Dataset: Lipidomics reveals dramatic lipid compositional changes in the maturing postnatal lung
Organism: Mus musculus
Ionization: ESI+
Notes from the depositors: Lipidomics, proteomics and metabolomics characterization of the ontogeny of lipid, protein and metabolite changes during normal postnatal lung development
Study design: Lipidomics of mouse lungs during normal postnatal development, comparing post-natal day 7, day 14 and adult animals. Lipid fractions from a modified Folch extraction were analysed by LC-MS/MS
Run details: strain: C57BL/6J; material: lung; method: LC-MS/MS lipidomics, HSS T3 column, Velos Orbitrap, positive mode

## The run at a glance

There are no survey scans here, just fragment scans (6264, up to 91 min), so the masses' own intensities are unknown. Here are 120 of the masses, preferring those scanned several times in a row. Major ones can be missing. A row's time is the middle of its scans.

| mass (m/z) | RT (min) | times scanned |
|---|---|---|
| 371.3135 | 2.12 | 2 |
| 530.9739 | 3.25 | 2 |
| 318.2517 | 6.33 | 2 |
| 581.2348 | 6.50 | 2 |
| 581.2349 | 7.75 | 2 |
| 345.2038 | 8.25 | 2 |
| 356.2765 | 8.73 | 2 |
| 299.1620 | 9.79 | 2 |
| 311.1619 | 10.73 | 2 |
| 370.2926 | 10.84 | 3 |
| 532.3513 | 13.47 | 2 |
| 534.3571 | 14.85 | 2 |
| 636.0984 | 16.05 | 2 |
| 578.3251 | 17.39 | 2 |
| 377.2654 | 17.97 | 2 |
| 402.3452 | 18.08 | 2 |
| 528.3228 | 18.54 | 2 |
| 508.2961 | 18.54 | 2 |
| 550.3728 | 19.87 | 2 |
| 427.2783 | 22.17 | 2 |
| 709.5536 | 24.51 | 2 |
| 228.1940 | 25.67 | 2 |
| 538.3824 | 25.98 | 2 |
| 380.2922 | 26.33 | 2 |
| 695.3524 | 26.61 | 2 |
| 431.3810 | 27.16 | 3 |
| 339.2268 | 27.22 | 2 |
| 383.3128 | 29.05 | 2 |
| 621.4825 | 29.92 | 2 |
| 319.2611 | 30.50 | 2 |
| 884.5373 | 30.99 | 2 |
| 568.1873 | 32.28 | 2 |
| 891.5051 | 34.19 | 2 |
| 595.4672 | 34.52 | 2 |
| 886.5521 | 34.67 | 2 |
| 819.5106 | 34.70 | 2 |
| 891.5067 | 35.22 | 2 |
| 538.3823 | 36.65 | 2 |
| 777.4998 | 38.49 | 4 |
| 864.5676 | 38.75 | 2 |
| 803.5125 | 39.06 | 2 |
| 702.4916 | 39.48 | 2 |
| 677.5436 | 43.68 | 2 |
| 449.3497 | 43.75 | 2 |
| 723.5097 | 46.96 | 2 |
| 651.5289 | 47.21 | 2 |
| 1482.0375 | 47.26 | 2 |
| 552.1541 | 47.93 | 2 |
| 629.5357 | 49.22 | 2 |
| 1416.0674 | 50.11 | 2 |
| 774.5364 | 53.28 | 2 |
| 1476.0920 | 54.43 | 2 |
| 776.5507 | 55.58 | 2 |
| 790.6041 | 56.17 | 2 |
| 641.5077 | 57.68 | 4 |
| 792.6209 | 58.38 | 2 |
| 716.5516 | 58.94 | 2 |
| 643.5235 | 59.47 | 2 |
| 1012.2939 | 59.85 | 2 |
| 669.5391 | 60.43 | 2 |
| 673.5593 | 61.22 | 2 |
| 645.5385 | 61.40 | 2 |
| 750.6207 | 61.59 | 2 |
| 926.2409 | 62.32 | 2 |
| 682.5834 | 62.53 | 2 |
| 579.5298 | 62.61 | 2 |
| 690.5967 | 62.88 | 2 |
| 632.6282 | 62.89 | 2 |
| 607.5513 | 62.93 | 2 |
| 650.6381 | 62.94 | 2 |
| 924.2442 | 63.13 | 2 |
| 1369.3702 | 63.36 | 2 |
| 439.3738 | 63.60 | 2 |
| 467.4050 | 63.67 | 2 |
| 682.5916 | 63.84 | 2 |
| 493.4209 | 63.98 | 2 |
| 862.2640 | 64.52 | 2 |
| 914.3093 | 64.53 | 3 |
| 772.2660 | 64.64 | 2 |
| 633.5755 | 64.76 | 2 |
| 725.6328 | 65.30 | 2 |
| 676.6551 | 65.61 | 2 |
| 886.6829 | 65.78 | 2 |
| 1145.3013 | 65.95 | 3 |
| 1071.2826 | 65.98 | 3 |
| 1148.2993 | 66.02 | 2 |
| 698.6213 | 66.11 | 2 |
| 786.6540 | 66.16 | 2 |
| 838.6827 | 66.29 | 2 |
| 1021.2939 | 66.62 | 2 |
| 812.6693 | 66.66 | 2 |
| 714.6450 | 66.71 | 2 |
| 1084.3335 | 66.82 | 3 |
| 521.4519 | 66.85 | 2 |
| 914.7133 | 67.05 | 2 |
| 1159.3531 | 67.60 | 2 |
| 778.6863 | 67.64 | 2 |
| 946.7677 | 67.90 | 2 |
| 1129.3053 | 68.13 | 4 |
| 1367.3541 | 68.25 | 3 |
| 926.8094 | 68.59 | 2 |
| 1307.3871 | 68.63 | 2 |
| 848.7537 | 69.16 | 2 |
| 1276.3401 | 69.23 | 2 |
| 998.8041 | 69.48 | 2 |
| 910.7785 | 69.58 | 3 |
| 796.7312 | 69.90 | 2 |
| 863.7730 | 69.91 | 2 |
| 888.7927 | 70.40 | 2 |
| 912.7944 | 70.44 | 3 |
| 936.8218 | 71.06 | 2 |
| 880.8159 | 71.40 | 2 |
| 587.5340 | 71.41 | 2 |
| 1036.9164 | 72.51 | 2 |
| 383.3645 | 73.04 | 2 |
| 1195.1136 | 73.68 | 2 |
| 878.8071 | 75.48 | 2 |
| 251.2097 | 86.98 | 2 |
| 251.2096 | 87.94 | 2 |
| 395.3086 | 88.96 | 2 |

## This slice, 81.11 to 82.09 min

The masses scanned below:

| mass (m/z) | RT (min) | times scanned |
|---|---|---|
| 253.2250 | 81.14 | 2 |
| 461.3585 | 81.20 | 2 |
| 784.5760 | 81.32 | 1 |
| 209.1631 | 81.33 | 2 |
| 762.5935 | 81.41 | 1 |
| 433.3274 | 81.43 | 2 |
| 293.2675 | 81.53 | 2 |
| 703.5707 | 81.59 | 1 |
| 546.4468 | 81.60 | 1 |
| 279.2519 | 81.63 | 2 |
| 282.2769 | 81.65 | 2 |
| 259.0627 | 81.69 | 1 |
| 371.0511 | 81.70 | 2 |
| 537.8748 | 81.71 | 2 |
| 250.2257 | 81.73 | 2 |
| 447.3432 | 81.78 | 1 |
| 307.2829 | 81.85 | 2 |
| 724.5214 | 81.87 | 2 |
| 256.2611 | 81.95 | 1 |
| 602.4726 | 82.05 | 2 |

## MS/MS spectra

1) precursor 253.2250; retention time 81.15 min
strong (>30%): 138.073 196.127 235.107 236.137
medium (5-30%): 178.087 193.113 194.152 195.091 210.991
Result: Ion formula C15H29N2O+; adduct and structure open. This scan alone may not settle the call. Some main peaks are unassigned, so the spectrum may be mixed.

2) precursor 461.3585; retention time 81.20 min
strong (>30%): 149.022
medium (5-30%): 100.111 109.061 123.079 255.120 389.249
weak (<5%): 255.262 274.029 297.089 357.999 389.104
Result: Ion C29H49O4+, likely [M+H]+ of C29H48O4; structure open. Estimated probability 0.78. Class: Benzene and substituted derivatives.
Structure candidates for C29H48O4 [M+H]+, most likely first: 1-O-decyl 2-O-undecyl benzene-1,2-dicarboxylate, CCCCCCCCCCCOC(=O)c1ccccc1C(=O)OCCCCCCCCCC: 20% | 2-henicosoxycarbonylbenzoic acid, CCCCCCCCCCCCCCCCCCCCCOC(=O)c1ccccc1C(=O)O: 7% | something else: 73%
Peak formulas, by exact mass: 123.079 C8H11O+ | 149.022 C8H5O3+

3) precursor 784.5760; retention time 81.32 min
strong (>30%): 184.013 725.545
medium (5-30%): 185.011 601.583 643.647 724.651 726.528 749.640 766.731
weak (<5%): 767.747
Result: Tentatively the lipid PC 34:0 (C42H84NO8P, [M+Na]+). Estimated probability 0.56.
Peak formulas, by exact mass: 184.013 C5H8NNaO3P+ | 725.545 C42H78O7P+

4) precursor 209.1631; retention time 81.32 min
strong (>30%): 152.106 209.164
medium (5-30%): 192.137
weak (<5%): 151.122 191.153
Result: Ion C12H21N2O+, likely [M+H]+ of C12H20N2O; structure open. Estimated probability 0.88.
Peak formulas, by exact mass: 151.122 C9H15N2+ (loss of C3H6O) | 152.106 C9H14NO+ (loss of C3H7N) | 191.153 C12H19N2+ (loss of H2O) | 192.137 C12H18NO+ (loss of NH3) | 209.164 C12H21N2O+ (precursor)

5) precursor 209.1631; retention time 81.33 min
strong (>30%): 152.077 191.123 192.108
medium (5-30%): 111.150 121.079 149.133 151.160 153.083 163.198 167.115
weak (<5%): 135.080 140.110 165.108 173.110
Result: Ion formula C12H21N2O+; adduct and structure open. This scan alone may not settle the call. Some main peaks are unassigned, so the spectrum may be mixed.

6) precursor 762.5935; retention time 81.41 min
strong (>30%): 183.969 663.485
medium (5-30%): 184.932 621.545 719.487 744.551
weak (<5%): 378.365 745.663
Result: Ion formula probably C42H85NO8P+. Some main peaks are unassigned, so the spectrum may be mixed.

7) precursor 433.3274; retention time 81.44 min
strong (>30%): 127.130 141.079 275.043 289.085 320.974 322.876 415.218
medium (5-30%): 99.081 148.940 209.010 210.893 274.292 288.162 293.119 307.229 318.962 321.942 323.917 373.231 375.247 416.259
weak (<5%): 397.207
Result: Ion formula probably C27H45O4+. Some main peaks are unassigned, so the spectrum may be mixed.

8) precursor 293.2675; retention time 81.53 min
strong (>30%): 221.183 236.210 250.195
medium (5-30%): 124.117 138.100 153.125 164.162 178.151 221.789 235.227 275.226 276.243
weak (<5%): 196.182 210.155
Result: Ion formula C17H33N4+; adduct and structure open. This scan alone may not settle the call. Some main peaks are unassigned, so the spectrum may be mixed.

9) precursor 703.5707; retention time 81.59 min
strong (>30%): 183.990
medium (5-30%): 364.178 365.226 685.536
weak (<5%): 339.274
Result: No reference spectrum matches. Candidate ion formulas, none certain: C39H80N2O6P+ 0.10.

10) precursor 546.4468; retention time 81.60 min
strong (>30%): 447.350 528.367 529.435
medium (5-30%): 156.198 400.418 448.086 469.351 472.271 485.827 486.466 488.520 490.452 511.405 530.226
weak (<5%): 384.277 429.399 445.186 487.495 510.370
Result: Ion formula probably C34H60NO4+. Some main peaks are unassigned, so the spectrum may be mixed.

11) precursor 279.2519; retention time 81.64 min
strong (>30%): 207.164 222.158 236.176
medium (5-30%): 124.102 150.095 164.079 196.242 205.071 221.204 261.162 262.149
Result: Ion formula probably C16H31N4+. This scan alone may not settle the call. Some main peaks are unassigned, so the spectrum may be mixed.

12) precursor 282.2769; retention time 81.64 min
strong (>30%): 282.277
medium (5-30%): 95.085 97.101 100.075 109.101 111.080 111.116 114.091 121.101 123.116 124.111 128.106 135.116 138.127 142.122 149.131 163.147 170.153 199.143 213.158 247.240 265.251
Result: Tentatively the lipid FA 18:1 amide (C18H35NO, [M+H]+). Estimated probability 0.59.
Peak formulas, by exact mass: 95.085 C7H11+ (loss of C11H25NO) | 97.101 C7H13+ (loss of C11H23NO) | 100.075 C5H10NO+ (loss of C13H26) | 109.101 C8H13+ (loss of C10H23NO) | 111.080 C7H11O+ (loss of C11H25N) | 111.116 C8H15+ (loss of C10H21NO) | 114.091 C6H12NO+ (loss of C12H24) | 121.101 C9H13+ | 123.116 C9H15+ (loss of C9H21NO) | 124.111 C8H14N+ (loss of C10H22O) | 128.106 C7H14NO+ (loss of C11H22) | 135.116 C10H15+ | 138.127 C9H16N+ (loss of C9H20O) | 142.122 C8H16NO+ (loss of C10H20) | 149.131 C11H17+ | 170.153 C10H20NO+ (loss of C8H16) | 247.240 C18H31+ (loss of H2O + NH3) | 265.251 C18H33O+ (loss of NH3) | 282.277 C18H36NO+ (precursor)

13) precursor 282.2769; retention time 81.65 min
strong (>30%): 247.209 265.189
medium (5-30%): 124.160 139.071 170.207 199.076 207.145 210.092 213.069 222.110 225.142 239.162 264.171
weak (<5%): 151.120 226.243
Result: Ion formula probably C18H36NO+. Some main peaks are unassigned, so the spectrum may be mixed.

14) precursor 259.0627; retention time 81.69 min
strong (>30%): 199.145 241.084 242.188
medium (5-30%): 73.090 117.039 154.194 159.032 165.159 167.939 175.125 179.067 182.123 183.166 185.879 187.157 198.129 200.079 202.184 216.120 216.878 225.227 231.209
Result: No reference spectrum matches. No confident formula.

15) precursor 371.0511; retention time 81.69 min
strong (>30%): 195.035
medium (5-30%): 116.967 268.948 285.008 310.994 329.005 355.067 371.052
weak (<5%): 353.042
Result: Likely metal adduct ion. This scan alone may not settle the call. Estimated probability 0.76.

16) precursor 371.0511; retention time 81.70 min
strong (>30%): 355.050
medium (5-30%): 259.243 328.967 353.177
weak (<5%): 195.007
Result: Likely metal adduct ion. This scan alone may not settle the call. Estimated probability 0.76.

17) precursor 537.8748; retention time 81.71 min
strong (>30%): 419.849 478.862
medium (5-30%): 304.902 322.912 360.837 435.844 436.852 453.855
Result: Likely inorganic or metal-containing ion. Estimated probability 0.80.

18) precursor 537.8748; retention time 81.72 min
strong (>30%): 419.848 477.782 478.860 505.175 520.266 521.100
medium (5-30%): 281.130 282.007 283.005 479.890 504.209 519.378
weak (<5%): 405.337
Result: Likely inorganic or metal-containing ion. This scan alone may not settle the call. Estimated probability 0.78.

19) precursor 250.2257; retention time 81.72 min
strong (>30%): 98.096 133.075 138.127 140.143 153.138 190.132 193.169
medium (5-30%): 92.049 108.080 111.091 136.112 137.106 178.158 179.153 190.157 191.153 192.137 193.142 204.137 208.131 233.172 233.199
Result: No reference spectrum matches. No confident formula. Mass differences fit C3H9N to 191.153. By mass alone: 153.138 C9H17N2+, 140.143 C9H18N+, 138.127 C9H16N+, 137.106 C8H13N2+, 136.112 C9H14N+, 111.091 C6H11N2+, 108.080 C7H10N+, 98.096 C6H12N+, 92.049 C6H6N+.

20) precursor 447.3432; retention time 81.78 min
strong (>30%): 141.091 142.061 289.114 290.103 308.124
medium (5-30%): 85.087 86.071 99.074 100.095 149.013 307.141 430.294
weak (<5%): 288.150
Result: Ion formula probably C28H47O4+. Some main peaks are unassigned, so the spectrum may be mixed.

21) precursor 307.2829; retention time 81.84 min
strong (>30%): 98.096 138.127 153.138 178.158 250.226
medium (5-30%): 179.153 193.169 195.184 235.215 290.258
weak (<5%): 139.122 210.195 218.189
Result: Ion C18H35N4+, likely [M+H]+ of C18H34N4; structure open. Estimated probability 0.99.
Structure candidates for C18H34N4 [M+H]+, most likely first: CC1(C)CC(=NN=C2CC(C)(C)NC(C)(C)C2)CC(C)(C)N1: 22% | CCC1CC(=NN=C2CC(C)(C)NC(C)(C)C2)CC(C)(C)N1: 9% | something else: 69%
Peak formulas, by exact mass: 98.096 C6H12N+ | 138.127 C9H16N+ (loss of C9H19N3) | 139.122 C8H15N2+ (loss of C10H20N2) | 153.138 C9H17N2+ (loss of C9H18N2) | 178.158 C12H20N+ (loss of C6H15N3) | 179.153 C11H19N2+ (loss of C7H16N2) | 193.169 C12H21N2+ (loss of C6H14N2) | 195.184 C12H23N2+ (loss of C6H12N2) | 210.195 C12H24N3+ (loss of C6H11N) | 218.189 C15H24N+ (loss of C3H11N3) | 235.215 C15H27N2+ (loss of C3H8N2) | 250.226 C15H28N3+ (loss of C3H7N) | 290.258 C18H32N3+ (loss of NH3)

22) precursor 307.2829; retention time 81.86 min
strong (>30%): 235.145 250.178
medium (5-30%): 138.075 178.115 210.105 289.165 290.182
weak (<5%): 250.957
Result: Ion formula C18H35N4+; adduct and structure open. This scan alone may not settle the call. Some main peaks are unassigned, so the spectrum may be mixed.

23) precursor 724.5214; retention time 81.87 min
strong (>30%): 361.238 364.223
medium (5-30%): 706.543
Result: Ion formula C41H75NO7P+; adduct and structure open. Estimated probability 0.98. Class: Glycerophospholipids. This scan alone may not settle the call.
Peak formulas, by exact mass: 361.238 C25H31NO+•

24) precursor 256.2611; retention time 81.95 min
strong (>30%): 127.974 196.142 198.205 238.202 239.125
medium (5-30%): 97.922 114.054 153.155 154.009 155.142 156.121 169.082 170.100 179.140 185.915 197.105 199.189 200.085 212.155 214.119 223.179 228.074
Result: Ion formula probably C16H34NO+. Some main peaks are unassigned, so the spectrum may be mixed.

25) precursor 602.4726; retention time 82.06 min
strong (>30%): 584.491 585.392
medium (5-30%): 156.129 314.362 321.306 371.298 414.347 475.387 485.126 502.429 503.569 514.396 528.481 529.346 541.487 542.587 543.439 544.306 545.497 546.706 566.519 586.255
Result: Ion formula probably C37H64NO5+. This scan alone may not settle the call. Some main peaks are unassigned, so the spectrum may be mixed.

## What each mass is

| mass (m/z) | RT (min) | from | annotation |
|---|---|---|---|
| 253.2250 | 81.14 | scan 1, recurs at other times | probably C15H29N2O+ (the spectrum may be mixed) (perhaps background, or a peak's tail) |
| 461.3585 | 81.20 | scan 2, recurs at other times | probably C29H48O4 [M+H]+ (perhaps background, or a peak's tail) |
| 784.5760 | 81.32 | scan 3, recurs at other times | tentatively PC 34:0, C42H84NO8P [M+Na]+ (perhaps background, or a peak's tail) |
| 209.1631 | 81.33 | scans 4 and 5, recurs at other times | probably C12H20N2O [M+H]+ (perhaps background, or a peak's tail) |
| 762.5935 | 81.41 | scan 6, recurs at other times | tentatively C42H85NO8P+ (the spectrum may be mixed) (perhaps background, or a peak's tail) |
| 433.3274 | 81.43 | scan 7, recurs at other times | tentatively C27H45O4+ (the spectrum may be mixed) (perhaps background, or a peak's tail) |
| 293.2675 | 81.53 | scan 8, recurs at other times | probably C17H33N4+ (the spectrum may be mixed) (perhaps background, or a peak's tail) |
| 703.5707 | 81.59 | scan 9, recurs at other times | no label (perhaps background, or a peak's tail) |
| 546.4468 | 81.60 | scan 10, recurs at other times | tentatively C34H60NO4+ (the spectrum may be mixed) (perhaps background, or a peak's tail) |
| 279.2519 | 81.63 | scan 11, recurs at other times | tentatively C16H31N4+ (the spectrum may be mixed) (perhaps background, or a peak's tail) |
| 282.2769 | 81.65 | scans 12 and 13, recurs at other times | tentatively FA 18:1 amide, C18H35NO [M+H]+, usually a lab contaminant (perhaps background, or a peak's tail) |
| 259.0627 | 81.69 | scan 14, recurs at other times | no label (perhaps background, or a peak's tail) |
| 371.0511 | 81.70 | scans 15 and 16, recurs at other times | probably a metal adduct ion (perhaps background, or a peak's tail) |
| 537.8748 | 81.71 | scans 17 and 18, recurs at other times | probably an inorganic or metal-containing ion (perhaps background, or a peak's tail) |
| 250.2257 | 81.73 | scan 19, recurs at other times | no label (perhaps background, or a peak's tail) |
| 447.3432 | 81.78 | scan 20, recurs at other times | tentatively C28H47O4+ (the spectrum may be mixed) (perhaps background, or a peak's tail) |
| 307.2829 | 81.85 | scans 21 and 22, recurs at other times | probably C18H34N4 [M+H]+ (perhaps background, or a peak's tail) |
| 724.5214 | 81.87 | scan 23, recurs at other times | probably C41H75NO7P+ (perhaps background, or a peak's tail) |
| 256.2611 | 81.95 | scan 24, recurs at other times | tentatively C16H34NO+ (the spectrum may be mixed) (perhaps background, or a peak's tail) |
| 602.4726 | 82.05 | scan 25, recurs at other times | tentatively C37H64NO5+ (the spectrum may be mixed) (perhaps background, or a peak's tail) |